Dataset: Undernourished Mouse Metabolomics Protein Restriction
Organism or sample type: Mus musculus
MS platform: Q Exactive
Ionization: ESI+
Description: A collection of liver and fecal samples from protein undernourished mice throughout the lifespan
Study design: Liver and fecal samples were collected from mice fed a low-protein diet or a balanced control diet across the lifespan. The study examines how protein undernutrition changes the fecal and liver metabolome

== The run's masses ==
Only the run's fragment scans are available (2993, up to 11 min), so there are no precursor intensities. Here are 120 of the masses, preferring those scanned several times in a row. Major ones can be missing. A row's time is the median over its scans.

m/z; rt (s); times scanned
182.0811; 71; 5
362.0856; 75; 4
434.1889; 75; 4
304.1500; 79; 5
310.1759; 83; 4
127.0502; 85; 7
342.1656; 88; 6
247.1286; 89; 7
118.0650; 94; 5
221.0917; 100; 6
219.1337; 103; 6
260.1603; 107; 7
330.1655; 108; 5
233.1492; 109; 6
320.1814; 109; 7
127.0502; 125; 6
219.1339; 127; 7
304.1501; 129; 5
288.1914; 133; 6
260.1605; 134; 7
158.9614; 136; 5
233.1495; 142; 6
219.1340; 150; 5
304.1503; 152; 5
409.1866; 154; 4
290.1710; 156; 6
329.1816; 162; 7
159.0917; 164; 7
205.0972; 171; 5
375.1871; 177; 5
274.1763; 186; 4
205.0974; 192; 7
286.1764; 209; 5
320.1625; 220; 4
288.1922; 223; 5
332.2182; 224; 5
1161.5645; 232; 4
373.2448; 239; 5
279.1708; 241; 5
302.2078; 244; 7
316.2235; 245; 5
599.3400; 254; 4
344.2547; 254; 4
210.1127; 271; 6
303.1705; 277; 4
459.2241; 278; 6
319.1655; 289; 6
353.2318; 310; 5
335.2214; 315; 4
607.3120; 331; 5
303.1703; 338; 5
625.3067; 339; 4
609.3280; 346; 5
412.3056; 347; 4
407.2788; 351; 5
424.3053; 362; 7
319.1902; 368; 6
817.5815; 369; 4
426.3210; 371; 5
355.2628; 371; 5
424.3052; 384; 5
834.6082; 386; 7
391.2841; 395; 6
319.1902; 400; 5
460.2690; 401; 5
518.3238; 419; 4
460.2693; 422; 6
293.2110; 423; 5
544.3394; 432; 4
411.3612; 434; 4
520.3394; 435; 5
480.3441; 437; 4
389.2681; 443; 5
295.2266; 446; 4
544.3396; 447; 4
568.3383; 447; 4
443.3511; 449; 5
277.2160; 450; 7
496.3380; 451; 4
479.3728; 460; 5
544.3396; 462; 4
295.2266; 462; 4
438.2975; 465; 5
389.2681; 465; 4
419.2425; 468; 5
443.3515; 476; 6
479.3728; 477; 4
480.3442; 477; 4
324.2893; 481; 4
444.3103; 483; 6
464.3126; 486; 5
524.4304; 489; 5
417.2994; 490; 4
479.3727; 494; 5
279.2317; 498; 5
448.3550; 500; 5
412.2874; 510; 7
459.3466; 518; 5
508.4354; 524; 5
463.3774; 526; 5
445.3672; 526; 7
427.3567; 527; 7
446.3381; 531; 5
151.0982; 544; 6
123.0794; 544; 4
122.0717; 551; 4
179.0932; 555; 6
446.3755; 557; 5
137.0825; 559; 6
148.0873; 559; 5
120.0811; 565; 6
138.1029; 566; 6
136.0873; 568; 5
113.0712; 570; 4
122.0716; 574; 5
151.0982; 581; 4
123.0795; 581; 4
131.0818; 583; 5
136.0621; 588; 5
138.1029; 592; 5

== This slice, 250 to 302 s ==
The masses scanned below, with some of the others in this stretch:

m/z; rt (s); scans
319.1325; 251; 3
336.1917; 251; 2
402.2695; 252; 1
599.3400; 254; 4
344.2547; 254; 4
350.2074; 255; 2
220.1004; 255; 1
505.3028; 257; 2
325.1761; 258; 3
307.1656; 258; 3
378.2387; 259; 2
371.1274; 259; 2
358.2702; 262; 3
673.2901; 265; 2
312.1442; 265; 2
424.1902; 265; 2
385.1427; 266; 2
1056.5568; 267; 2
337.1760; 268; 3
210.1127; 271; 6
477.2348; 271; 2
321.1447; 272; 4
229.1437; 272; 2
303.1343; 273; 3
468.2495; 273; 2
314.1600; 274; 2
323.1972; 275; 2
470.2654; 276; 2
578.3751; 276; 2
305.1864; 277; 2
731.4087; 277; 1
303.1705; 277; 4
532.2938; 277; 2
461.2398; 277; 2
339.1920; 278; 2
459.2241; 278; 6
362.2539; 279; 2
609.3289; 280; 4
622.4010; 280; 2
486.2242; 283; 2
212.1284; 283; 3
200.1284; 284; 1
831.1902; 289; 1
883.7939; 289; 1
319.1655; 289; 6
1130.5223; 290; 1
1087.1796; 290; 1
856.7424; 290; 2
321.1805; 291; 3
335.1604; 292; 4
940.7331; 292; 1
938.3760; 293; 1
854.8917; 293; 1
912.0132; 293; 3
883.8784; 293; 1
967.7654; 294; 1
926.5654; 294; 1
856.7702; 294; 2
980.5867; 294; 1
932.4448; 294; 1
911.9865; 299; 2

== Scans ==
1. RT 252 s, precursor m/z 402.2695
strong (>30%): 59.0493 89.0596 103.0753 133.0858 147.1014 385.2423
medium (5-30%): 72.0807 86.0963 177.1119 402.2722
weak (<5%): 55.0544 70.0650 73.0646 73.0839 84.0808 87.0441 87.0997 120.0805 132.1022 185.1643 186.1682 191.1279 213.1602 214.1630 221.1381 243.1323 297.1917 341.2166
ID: Composition C17H40NO9+; not identified further. Likely class: Organooxygen compounds.
Peaks: 402.2722 precursor; 385.2423 C17H37O9+ loss of NH3; 221.1381 C10H21O5+; 177.1119 C8H17O4+; 147.1014 C7H15O3+; 133.0858 C6H13O3+; 103.0753 C5H11O2+; 89.0596 C4H9O2+; 59.0493 C3H7O+

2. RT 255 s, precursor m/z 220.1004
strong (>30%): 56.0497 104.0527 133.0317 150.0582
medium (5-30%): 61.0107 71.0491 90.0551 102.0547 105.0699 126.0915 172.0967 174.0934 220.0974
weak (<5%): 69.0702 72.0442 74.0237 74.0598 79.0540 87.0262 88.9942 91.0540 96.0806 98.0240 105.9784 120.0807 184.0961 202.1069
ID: [M+H]+, C9H17NO3S, CCCC(=O)NC(CCSC)C(=O)O, Met-C4:0 [level 2] Regioisomers cannot be ruled out by MS2.
Peaks: 220.0974 precursor; 172.0967 C8H14NO3+ loss of CH4S; 150.0582 C5H12NO2S+ loss of C4H6O; 133.0317 C5H9O2S+ loss of C4H9NO; 126.0915 C7H12NO+ loss of C2H6O2S; 104.0527 C4H10NS+; 102.0547 C4H8NO2+; 96.0806 C6H10N+; 87.0262 C4H7S+; 74.0598 C3H8NO+; 74.0237 C2H4NO2+; 71.0491 C4H7O+; 61.0107 C2H5S+; 56.0497 C3H6N+

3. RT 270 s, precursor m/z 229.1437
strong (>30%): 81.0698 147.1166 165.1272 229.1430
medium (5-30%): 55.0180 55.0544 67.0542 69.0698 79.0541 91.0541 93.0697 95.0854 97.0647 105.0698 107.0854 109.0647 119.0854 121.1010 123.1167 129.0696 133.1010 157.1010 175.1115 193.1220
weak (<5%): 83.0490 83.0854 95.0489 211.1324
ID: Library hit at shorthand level: FA 12:2;O2 | C12H20O4 | [M+H]+. The places of the oxygens and of any double bond are not determined. Compound class: fatty acid.
Peaks: 229.1430 precursor; 193.1220 C12H17O2+ loss of 2 H2O; 175.1115 C12H15O+ loss of 3 H2O; 165.1272 C11H17O+ loss of CH2O2 + H2O; 157.1010 C12H13+; 147.1166 C11H15+; 133.1010 C10H13+; 129.0696 C10H9+; 123.1167 C9H15+; 121.1010 C9H13+; 119.0854 C9H11+; 109.0647 C7H9O+; 107.0854 C8H11+; 105.0698 C8H9+; 97.0647 C6H9O+; 95.0854 C7H11+; 95.0489 C6H7O+; 93.0697 C7H9+; 91.0541 C7H7+; 83.0854 C6H11+; 83.0490 C5H7O+; 81.0698 C6H9+; 79.0541 C6H7+; 69.0698 C5H9+; 67.0542 C5H7+; 55.0544 C4H7+; 55.0180 C3H3O+

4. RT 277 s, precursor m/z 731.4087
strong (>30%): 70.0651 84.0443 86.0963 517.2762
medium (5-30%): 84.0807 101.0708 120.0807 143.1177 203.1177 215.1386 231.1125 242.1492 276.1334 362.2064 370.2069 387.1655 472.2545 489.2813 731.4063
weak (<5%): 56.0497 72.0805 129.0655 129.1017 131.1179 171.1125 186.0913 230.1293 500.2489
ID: Ion C35H55N8O9+, likely [M+H]+ of C35H54N8O9; structure open. Likely class: Polypeptides.
Peaks: 731.4063 precursor; 517.2762 C25H37N6O6+; 500.2489 C25H34N5O6+; 362.2064 C19H28N3O4+; 276.1334 C14H18N3O3+; 242.1492 C11H20N3O3+; 231.1125 C13H15N2O2+; 230.1293 C13H16N3O+; 215.1386 C10H19N2O3+; 203.1177 C12H15N2O+; 171.1125 C8H15N2O2+; 143.1177 C7H15N2O+; 131.1179 C6H15N2O+; 129.0655 C5H9N2O2+; 120.0807 C8H10N+; 101.0708 C4H9N2O+; 86.0963 C5H12N+; 84.0807 C5H10N+; 84.0443 C4H6NO+; 72.0805 C4H10N+; 70.0651 C4H8N+

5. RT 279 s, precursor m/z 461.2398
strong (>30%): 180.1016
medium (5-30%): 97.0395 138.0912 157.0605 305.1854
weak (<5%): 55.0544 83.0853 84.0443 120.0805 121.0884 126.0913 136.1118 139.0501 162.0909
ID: By mass alone: 157.0605 C6H9N2O3+, 138.0912 C8H12NO+, 97.0395 C4H5N2O+. Ranked ion formulas (unconfirmed): C23H33N4O6+, score 0.35.

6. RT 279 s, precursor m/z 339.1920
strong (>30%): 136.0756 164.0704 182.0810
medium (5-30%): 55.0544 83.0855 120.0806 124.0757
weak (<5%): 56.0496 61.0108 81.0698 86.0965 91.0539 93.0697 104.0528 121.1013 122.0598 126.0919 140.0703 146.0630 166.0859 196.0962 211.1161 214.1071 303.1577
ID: By mass alone: 136.0756 C8H10NO+, 124.0757 C7H10NO+, 120.0806 C8H10N+, 83.0855 C6H11+, 55.0544 C4H7+. Possible markers: 136.0756 (tyrosine immonium). Ranked ion formulas (unconfirmed): C17H27N2O5+, score 0.20.

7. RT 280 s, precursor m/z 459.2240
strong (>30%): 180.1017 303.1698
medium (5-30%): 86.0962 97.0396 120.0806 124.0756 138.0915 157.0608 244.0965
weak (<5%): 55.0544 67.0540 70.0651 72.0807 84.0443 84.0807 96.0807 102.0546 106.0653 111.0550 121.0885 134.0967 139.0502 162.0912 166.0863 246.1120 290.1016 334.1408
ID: By mass alone: 157.0608 C6H9N2O3+, 138.0915 C8H12NO+, 124.0756 C7H10NO+, 120.0806 C8H10N+, 97.0396 C4H5N2O+, 86.0962 C5H12N+. Ranked ion formulas (unconfirmed): C23H31N4O6+, score 0.38.

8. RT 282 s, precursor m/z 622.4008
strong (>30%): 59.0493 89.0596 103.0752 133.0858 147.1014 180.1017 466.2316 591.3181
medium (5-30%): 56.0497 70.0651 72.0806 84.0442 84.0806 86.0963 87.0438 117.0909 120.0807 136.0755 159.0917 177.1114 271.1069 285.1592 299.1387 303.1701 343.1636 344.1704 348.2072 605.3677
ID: Composition C27H60NO14+; not identified further. Likely class: Organooxygen compounds.
Peaks: 180.1017 C10H14NO2+; 177.1114 C8H17O4+; 147.1014 C7H15O3+; 133.0858 C6H13O3+; 117.0909 C6H13O2+; 103.0752 C5H11O2+; 89.0596 C4H9O2+; 87.0438 C4H7O2+; 59.0493 C3H7O+

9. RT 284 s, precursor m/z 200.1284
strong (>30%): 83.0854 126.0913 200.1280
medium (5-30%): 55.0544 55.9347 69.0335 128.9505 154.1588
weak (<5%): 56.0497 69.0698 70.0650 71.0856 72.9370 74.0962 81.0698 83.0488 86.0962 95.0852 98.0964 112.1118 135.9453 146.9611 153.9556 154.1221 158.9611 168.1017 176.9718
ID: Ion C10H18NO3+, likely [M+H]+ of C10H17NO3; structure open.
Peaks: 200.1280 precursor; 126.0913 C7H12NO+ loss of C3H6O2; 83.0854 C6H11+; 69.0335 C4H5O+; 55.0544 C4H7+

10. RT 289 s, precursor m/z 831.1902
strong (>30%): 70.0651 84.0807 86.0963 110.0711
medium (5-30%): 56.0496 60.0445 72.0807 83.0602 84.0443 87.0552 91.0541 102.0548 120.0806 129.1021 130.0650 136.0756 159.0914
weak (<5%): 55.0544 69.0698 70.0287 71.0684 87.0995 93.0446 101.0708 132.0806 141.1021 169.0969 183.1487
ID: By mass alone: 159.0914 C10H11N2+, 136.0756 C8H10NO+, 130.0650 C9H8N+, 129.1021 C6H13N2O+, 120.0806 C8H10N+, 110.0711 C5H8N3+, 102.0548 C4H8NO2+, 91.0541 C7H7+, 87.0552 C3H7N2O+, 86.0963 C5H12N+, 84.0807 C5H10N+, 84.0443 C4H6NO+, 83.0602 C4H7N2+, 72.0807 C4H10N+, 70.0651 C4H8N+, 60.0445 C2H6NO+, 56.0496 C3H6N+. Possible markers: 136.0756 (tyrosine immonium), 110.0711 (histidine immonium), 86.0963 (leucine or isoleucine immonium).

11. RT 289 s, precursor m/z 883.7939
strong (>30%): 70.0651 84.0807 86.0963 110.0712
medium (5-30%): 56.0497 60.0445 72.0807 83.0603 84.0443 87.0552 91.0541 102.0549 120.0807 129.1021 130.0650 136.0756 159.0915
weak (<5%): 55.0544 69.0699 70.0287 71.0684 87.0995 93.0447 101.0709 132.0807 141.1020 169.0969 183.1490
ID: By mass alone: 159.0915 C10H11N2+, 136.0756 C8H10NO+, 130.0650 C9H8N+, 129.1021 C6H13N2O+, 120.0807 C8H10N+, 110.0712 C5H8N3+, 102.0549 C4H8NO2+, 91.0541 C7H7+, 87.0552 C3H7N2O+, 86.0963 C5H12N+, 84.0807 C5H10N+, 84.0443 C4H6NO+, 83.0603 C4H7N2+, 72.0807 C4H10N+, 70.0651 C4H8N+, 60.0445 C2H6NO+, 56.0497 C3H6N+. Possible markers: 110.0712 (histidine immonium), 86.0963 (leucine or isoleucine immonium), 84.0807 (lysine or pipecolate immonium).

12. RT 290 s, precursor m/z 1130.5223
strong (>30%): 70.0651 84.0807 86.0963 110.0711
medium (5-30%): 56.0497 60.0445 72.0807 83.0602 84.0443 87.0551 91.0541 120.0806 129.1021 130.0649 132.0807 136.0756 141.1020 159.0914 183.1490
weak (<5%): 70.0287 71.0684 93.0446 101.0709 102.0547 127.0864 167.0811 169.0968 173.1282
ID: By mass alone: 159.0914 C10H11N2+, 141.1020 C7H13N2O+, 136.0756 C8H10NO+, 132.0807 C9H10N+, 130.0649 C9H8N+, 129.1021 C6H13N2O+, 120.0806 C8H10N+, 110.0711 C5H8N3+, 91.0541 C7H7+, 87.0551 C3H7N2O+, 86.0963 C5H12N+, 84.0807 C5H10N+, 84.0443 C4H6NO+, 83.0602 C4H7N2+, 72.0807 C4H10N+, 70.0651 C4H8N+, 60.0445 C2H6NO+, 56.0497 C3H6N+. Possible markers: 136.0756 (tyrosine immonium), 110.0711 (histidine immonium), 86.0963 (leucine or isoleucine immonium).

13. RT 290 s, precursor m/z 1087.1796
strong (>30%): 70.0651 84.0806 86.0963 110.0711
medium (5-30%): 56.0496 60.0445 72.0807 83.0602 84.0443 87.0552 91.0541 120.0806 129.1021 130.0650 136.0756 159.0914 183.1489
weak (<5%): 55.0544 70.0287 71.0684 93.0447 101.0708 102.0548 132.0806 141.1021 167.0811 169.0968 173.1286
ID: By mass alone: 159.0914 C10H11N2+, 136.0756 C8H10NO+, 130.0650 C9H8N+, 129.1021 C6H13N2O+, 120.0806 C8H10N+, 110.0711 C5H8N3+, 91.0541 C7H7+, 87.0552 C3H7N2O+, 86.0963 C5H12N+, 84.0806 C5H10N+, 84.0443 C4H6NO+, 83.0602 C4H7N2+, 72.0807 C4H10N+, 70.0651 C4H8N+, 60.0445 C2H6NO+, 56.0496 C3H6N+. Possible markers: 136.0756 (tyrosine immonium), 110.0711 (histidine immonium), 86.0963 (leucine or isoleucine immonium).

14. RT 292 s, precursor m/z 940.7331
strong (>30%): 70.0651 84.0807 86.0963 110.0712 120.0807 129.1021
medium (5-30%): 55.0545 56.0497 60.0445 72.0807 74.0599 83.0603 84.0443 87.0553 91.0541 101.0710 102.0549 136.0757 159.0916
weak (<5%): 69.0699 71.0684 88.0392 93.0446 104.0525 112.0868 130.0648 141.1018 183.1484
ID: By mass alone: 159.0916 C10H11N2+, 136.0757 C8H10NO+, 129.1021 C6H13N2O+, 120.0807 C8H10N+, 110.0712 C5H8N3+, 102.0549 C4H8NO2+, 101.0710 C4H9N2O+, 91.0541 C7H7+, 87.0553 C3H7N2O+, 86.0963 C5H12N+, 84.0807 C5H10N+, 84.0443 C4H6NO+, 83.0603 C4H7N2+, 74.0599 C3H8NO+, 72.0807 C4H10N+, 70.0651 C4H8N+, 60.0445 C2H6NO+, 56.0497 C3H6N+, 55.0545 C4H7+. Possible markers: 136.0757 (tyrosine immonium), 120.0807 (phenylalanine immonium), 110.0712 (histidine immonium).

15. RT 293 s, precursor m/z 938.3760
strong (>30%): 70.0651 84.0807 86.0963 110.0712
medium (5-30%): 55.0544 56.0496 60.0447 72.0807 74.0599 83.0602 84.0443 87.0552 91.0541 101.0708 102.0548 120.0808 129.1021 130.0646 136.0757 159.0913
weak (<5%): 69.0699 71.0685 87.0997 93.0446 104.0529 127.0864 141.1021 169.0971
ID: By mass alone: 159.0913 C10H11N2+, 136.0757 C8H10NO+, 130.0646 C9H8N+, 129.1021 C6H13N2O+, 120.0808 C8H10N+, 110.0712 C5H8N3+, 102.0548 C4H8NO2+, 101.0708 C4H9N2O+, 91.0541 C7H7+, 87.0552 C3H7N2O+, 86.0963 C5H12N+, 84.0807 C5H10N+, 84.0443 C4H6NO+, 83.0602 C4H7N2+, 74.0599 C3H8NO+, 72.0807 C4H10N+, 70.0651 C4H8N+, 60.0447 C2H6NO+, 56.0496 C3H6N+, 55.0544 C4H7+. Possible markers: 136.0757 (tyrosine immonium), 120.0808 (phenylalanine immonium), 110.0712 (histidine immonium).

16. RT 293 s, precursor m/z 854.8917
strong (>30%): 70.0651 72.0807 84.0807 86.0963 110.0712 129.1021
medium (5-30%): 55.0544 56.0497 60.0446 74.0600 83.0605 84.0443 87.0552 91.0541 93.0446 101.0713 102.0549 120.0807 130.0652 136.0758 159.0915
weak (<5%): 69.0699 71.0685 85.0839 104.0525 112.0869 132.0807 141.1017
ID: By mass alone: 159.0915 C10H11N2+, 136.0758 C8H10NO+, 130.0652 C9H8N+, 129.1021 C6H13N2O+, 120.0807 C8H10N+, 110.0712 C5H8N3+, 102.0549 C4H8NO2+, 101.0713 C4H9N2O+, 93.0446 C5H5N2+, 91.0541 C7H7+, 87.0552 C3H7N2O+, 86.0963 C5H12N+, 84.0807 C5H10N+, 84.0443 C4H6NO+, 83.0605 C4H7N2+, 74.0600 C3H8NO+, 72.0807 C4H10N+, 70.0651 C4H8N+, 60.0446 C2H6NO+, 56.0497 C3H6N+, 55.0544 C4H7+. Possible markers: 136.0758 (tyrosine immonium), 120.0807 (phenylalanine immonium), 110.0712 (histidine immonium).

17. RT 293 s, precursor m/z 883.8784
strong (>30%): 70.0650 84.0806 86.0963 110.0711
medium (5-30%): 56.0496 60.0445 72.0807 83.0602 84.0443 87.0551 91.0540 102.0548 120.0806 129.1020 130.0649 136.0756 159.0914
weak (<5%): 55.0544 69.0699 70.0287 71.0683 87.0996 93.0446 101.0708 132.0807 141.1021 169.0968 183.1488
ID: By mass alone: 159.0914 C10H11N2+, 136.0756 C8H10NO+, 130.0649 C9H8N+, 129.1020 C6H13N2O+, 120.0806 C8H10N+, 110.0711 C5H8N3+, 102.0548 C4H8NO2+, 91.0540 C7H7+, 87.0551 C3H7N2O+, 86.0963 C5H12N+, 84.0806 C5H10N+, 84.0443 C4H6NO+, 83.0602 C4H7N2+, 72.0807 C4H10N+, 70.0650 C4H8N+, 60.0445 C2H6NO+, 56.0496 C3H6N+. Possible markers: 136.0756 (tyrosine immonium), 110.0711 (histidine immonium), 86.0963 (leucine or isoleucine immonium).

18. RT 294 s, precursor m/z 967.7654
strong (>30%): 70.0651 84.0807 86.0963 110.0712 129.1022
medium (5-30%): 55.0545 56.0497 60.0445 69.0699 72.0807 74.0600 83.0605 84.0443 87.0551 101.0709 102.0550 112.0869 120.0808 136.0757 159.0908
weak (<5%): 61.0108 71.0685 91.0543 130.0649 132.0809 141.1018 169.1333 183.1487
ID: By mass alone: 159.0908 C10H11N2+, 136.0757 C8H10NO+, 129.1022 C6H13N2O+, 120.0808 C8H10N+, 112.0869 C5H10N3+, 110.0712 C5H8N3+, 102.0550 C4H8NO2+, 101.0709 C4H9N2O+, 87.0551 C3H7N2O+, 86.0963 C5H12N+, 84.0807 C5H10N+, 84.0443 C4H6NO+, 83.0605 C4H7N2+, 74.0600 C3H8NO+, 72.0807 C4H10N+, 70.0651 C4H8N+, 69.0699 C5H9+, 60.0445 C2H6NO+, 56.0497 C3H6N+, 55.0545 C4H7+. Possible markers: 136.0757 (tyrosine immonium), 120.0808 (phenylalanine immonium), 110.0712 (histidine immonium).

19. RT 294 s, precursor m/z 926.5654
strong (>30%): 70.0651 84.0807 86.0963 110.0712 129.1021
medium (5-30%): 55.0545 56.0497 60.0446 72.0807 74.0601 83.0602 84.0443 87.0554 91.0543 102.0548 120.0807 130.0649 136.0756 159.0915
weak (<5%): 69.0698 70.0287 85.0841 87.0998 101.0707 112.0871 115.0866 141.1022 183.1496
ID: By mass alone: 159.0915 C10H11N2+, 136.0756 C8H10NO+, 130.0649 C9H8N+, 129.1021 C6H13N2O+, 120.0807 C8H10N+, 110.0712 C5H8N3+, 102.0548 C4H8NO2+, 91.0543 C7H7+, 87.0554 C3H7N2O+, 86.0963 C5H12N+, 84.0807 C5H10N+, 84.0443 C4H6NO+, 83.0602 C4H7N2+, 74.0601 C3H8NO+, 72.0807 C4H10N+, 70.0651 C4H8N+, 60.0446 C2H6NO+, 56.0497 C3H6N+, 55.0545 C4H7+. Possible markers: 136.0756 (tyrosine immonium), 120.0807 (phenylalanine immonium), 110.0712 (histidine immonium).

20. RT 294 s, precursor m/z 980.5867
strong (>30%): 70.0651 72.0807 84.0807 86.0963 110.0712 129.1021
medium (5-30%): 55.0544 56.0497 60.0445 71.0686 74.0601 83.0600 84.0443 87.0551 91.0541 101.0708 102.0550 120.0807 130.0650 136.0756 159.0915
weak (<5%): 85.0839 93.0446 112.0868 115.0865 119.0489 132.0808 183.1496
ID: By mass alone: 159.0915 C10H11N2+, 136.0756 C8H10NO+, 130.0650 C9H8N+, 129.1021 C6H13N2O+, 120.0807 C8H10N+, 110.0712 C5H8N3+, 102.0550 C4H8NO2+, 101.0708 C4H9N2O+, 91.0541 C7H7+, 87.0551 C3H7N2O+, 86.0963 C5H12N+, 84.0807 C5H10N+, 84.0443 C4H6NO+, 83.0600 C4H7N2+, 74.0601 C3H8NO+, 72.0807 C4H10N+, 70.0651 C4H8N+, 60.0445 C2H6NO+, 56.0497 C3H6N+, 55.0544 C4H7+. Possible markers: 136.0756 (tyrosine immonium), 120.0807 (phenylalanine immonium), 110.0712 (histidine immonium).

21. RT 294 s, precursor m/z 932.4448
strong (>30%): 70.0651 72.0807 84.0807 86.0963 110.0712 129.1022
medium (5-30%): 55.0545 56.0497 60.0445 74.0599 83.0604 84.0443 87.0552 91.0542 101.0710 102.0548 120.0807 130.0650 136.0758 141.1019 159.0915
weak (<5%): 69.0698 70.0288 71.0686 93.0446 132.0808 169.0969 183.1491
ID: By mass alone: 159.0915 C10H11N2+, 136.0758 C8H10NO+, 130.0650 C9H8N+, 129.1022 C6H13N2O+, 120.0807 C8H10N+, 110.0712 C5H8N3+, 102.0548 C4H8NO2+, 101.0710 C4H9N2O+, 91.0542 C7H7+, 87.0552 C3H7N2O+, 86.0963 C5H12N+, 84.0807 C5H10N+, 84.0443 C4H6NO+, 83.0604 C4H7N2+, 74.0599 C3H8NO+, 72.0807 C4H10N+, 70.0651 C4H8N+, 60.0445 C2H6NO+, 56.0497 C3H6N+, 55.0545 C4H7+. Possible markers: 136.0758 (tyrosine immonium), 120.0807 (phenylalanine immonium), 110.0712 (histidine immonium).

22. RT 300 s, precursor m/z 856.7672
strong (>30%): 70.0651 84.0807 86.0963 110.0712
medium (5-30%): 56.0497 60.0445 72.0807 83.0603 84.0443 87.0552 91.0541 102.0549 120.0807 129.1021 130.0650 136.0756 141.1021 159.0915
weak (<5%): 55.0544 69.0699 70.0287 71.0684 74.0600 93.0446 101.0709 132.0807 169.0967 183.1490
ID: By mass alone: 159.0915 C10H11N2+, 141.1021 C7H13N2O+, 136.0756 C8H10NO+, 130.0650 C9H8N+, 129.1021 C6H13N2O+, 120.0807 C8H10N+, 110.0712 C5H8N3+, 102.0549 C4H8NO2+, 91.0541 C7H7+, 87.0552 C3H7N2O+, 86.0963 C5H12N+, 84.0807 C5H10N+, 84.0443 C4H6NO+, 83.0603 C4H7N2+, 72.0807 C4H10N+, 70.0651 C4H8N+, 60.0445 C2H6NO+, 56.0497 C3H6N+. Possible markers: 136.0756 (tyrosine immonium), 120.0807 (phenylalanine immonium), 110.0712 (histidine immonium).

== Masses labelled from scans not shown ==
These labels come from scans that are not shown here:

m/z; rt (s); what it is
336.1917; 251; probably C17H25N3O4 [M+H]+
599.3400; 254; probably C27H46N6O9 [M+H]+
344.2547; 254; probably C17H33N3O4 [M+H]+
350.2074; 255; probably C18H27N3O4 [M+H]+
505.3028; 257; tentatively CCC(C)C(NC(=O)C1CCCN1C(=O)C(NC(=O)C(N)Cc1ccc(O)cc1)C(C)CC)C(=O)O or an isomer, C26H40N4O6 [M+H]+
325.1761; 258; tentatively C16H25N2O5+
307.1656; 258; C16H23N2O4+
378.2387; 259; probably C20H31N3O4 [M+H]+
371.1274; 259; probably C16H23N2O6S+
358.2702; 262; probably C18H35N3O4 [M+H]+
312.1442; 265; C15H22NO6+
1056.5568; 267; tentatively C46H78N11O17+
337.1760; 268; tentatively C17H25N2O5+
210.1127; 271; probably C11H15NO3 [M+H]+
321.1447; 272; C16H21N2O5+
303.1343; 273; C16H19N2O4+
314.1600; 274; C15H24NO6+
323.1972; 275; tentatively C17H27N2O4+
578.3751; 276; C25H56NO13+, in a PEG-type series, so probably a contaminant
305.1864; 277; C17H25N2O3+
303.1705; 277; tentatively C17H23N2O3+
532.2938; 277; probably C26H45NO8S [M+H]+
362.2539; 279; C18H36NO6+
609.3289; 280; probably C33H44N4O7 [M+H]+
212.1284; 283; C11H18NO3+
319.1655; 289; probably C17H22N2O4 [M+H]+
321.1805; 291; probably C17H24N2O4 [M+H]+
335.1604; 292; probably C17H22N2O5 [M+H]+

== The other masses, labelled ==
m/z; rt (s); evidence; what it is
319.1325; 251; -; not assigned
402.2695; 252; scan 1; C17H40NO9+, in a PEG-type series, so probably a contaminant
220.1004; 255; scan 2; putatively Met-C4:0, C9H17NO3S [M+H]+
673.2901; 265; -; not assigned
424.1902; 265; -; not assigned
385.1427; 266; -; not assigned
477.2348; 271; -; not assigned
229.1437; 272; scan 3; putatively FA 12:2;O2, C12H20O4 [M+H]+
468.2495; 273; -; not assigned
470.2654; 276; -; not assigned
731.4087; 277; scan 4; probably C35H54N8O9 [M+H]+
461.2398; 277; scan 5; not assigned
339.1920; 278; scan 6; not assigned
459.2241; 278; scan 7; not assigned
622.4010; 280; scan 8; C27H60NO14+, in a PEG-type series, so probably a contaminant
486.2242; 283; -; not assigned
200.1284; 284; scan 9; probably C10H17NO3 [M+H]+
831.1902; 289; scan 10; not assigned
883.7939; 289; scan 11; not assigned
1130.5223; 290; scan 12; not assigned
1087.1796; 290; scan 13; not assigned
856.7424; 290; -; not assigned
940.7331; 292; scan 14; not assigned
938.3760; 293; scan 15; not assigned
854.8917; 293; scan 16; not assigned
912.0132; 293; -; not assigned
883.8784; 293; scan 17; not assigned
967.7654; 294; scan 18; not assigned
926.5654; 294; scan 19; not assigned
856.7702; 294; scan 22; not assigned
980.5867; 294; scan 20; not assigned
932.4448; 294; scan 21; not assigned
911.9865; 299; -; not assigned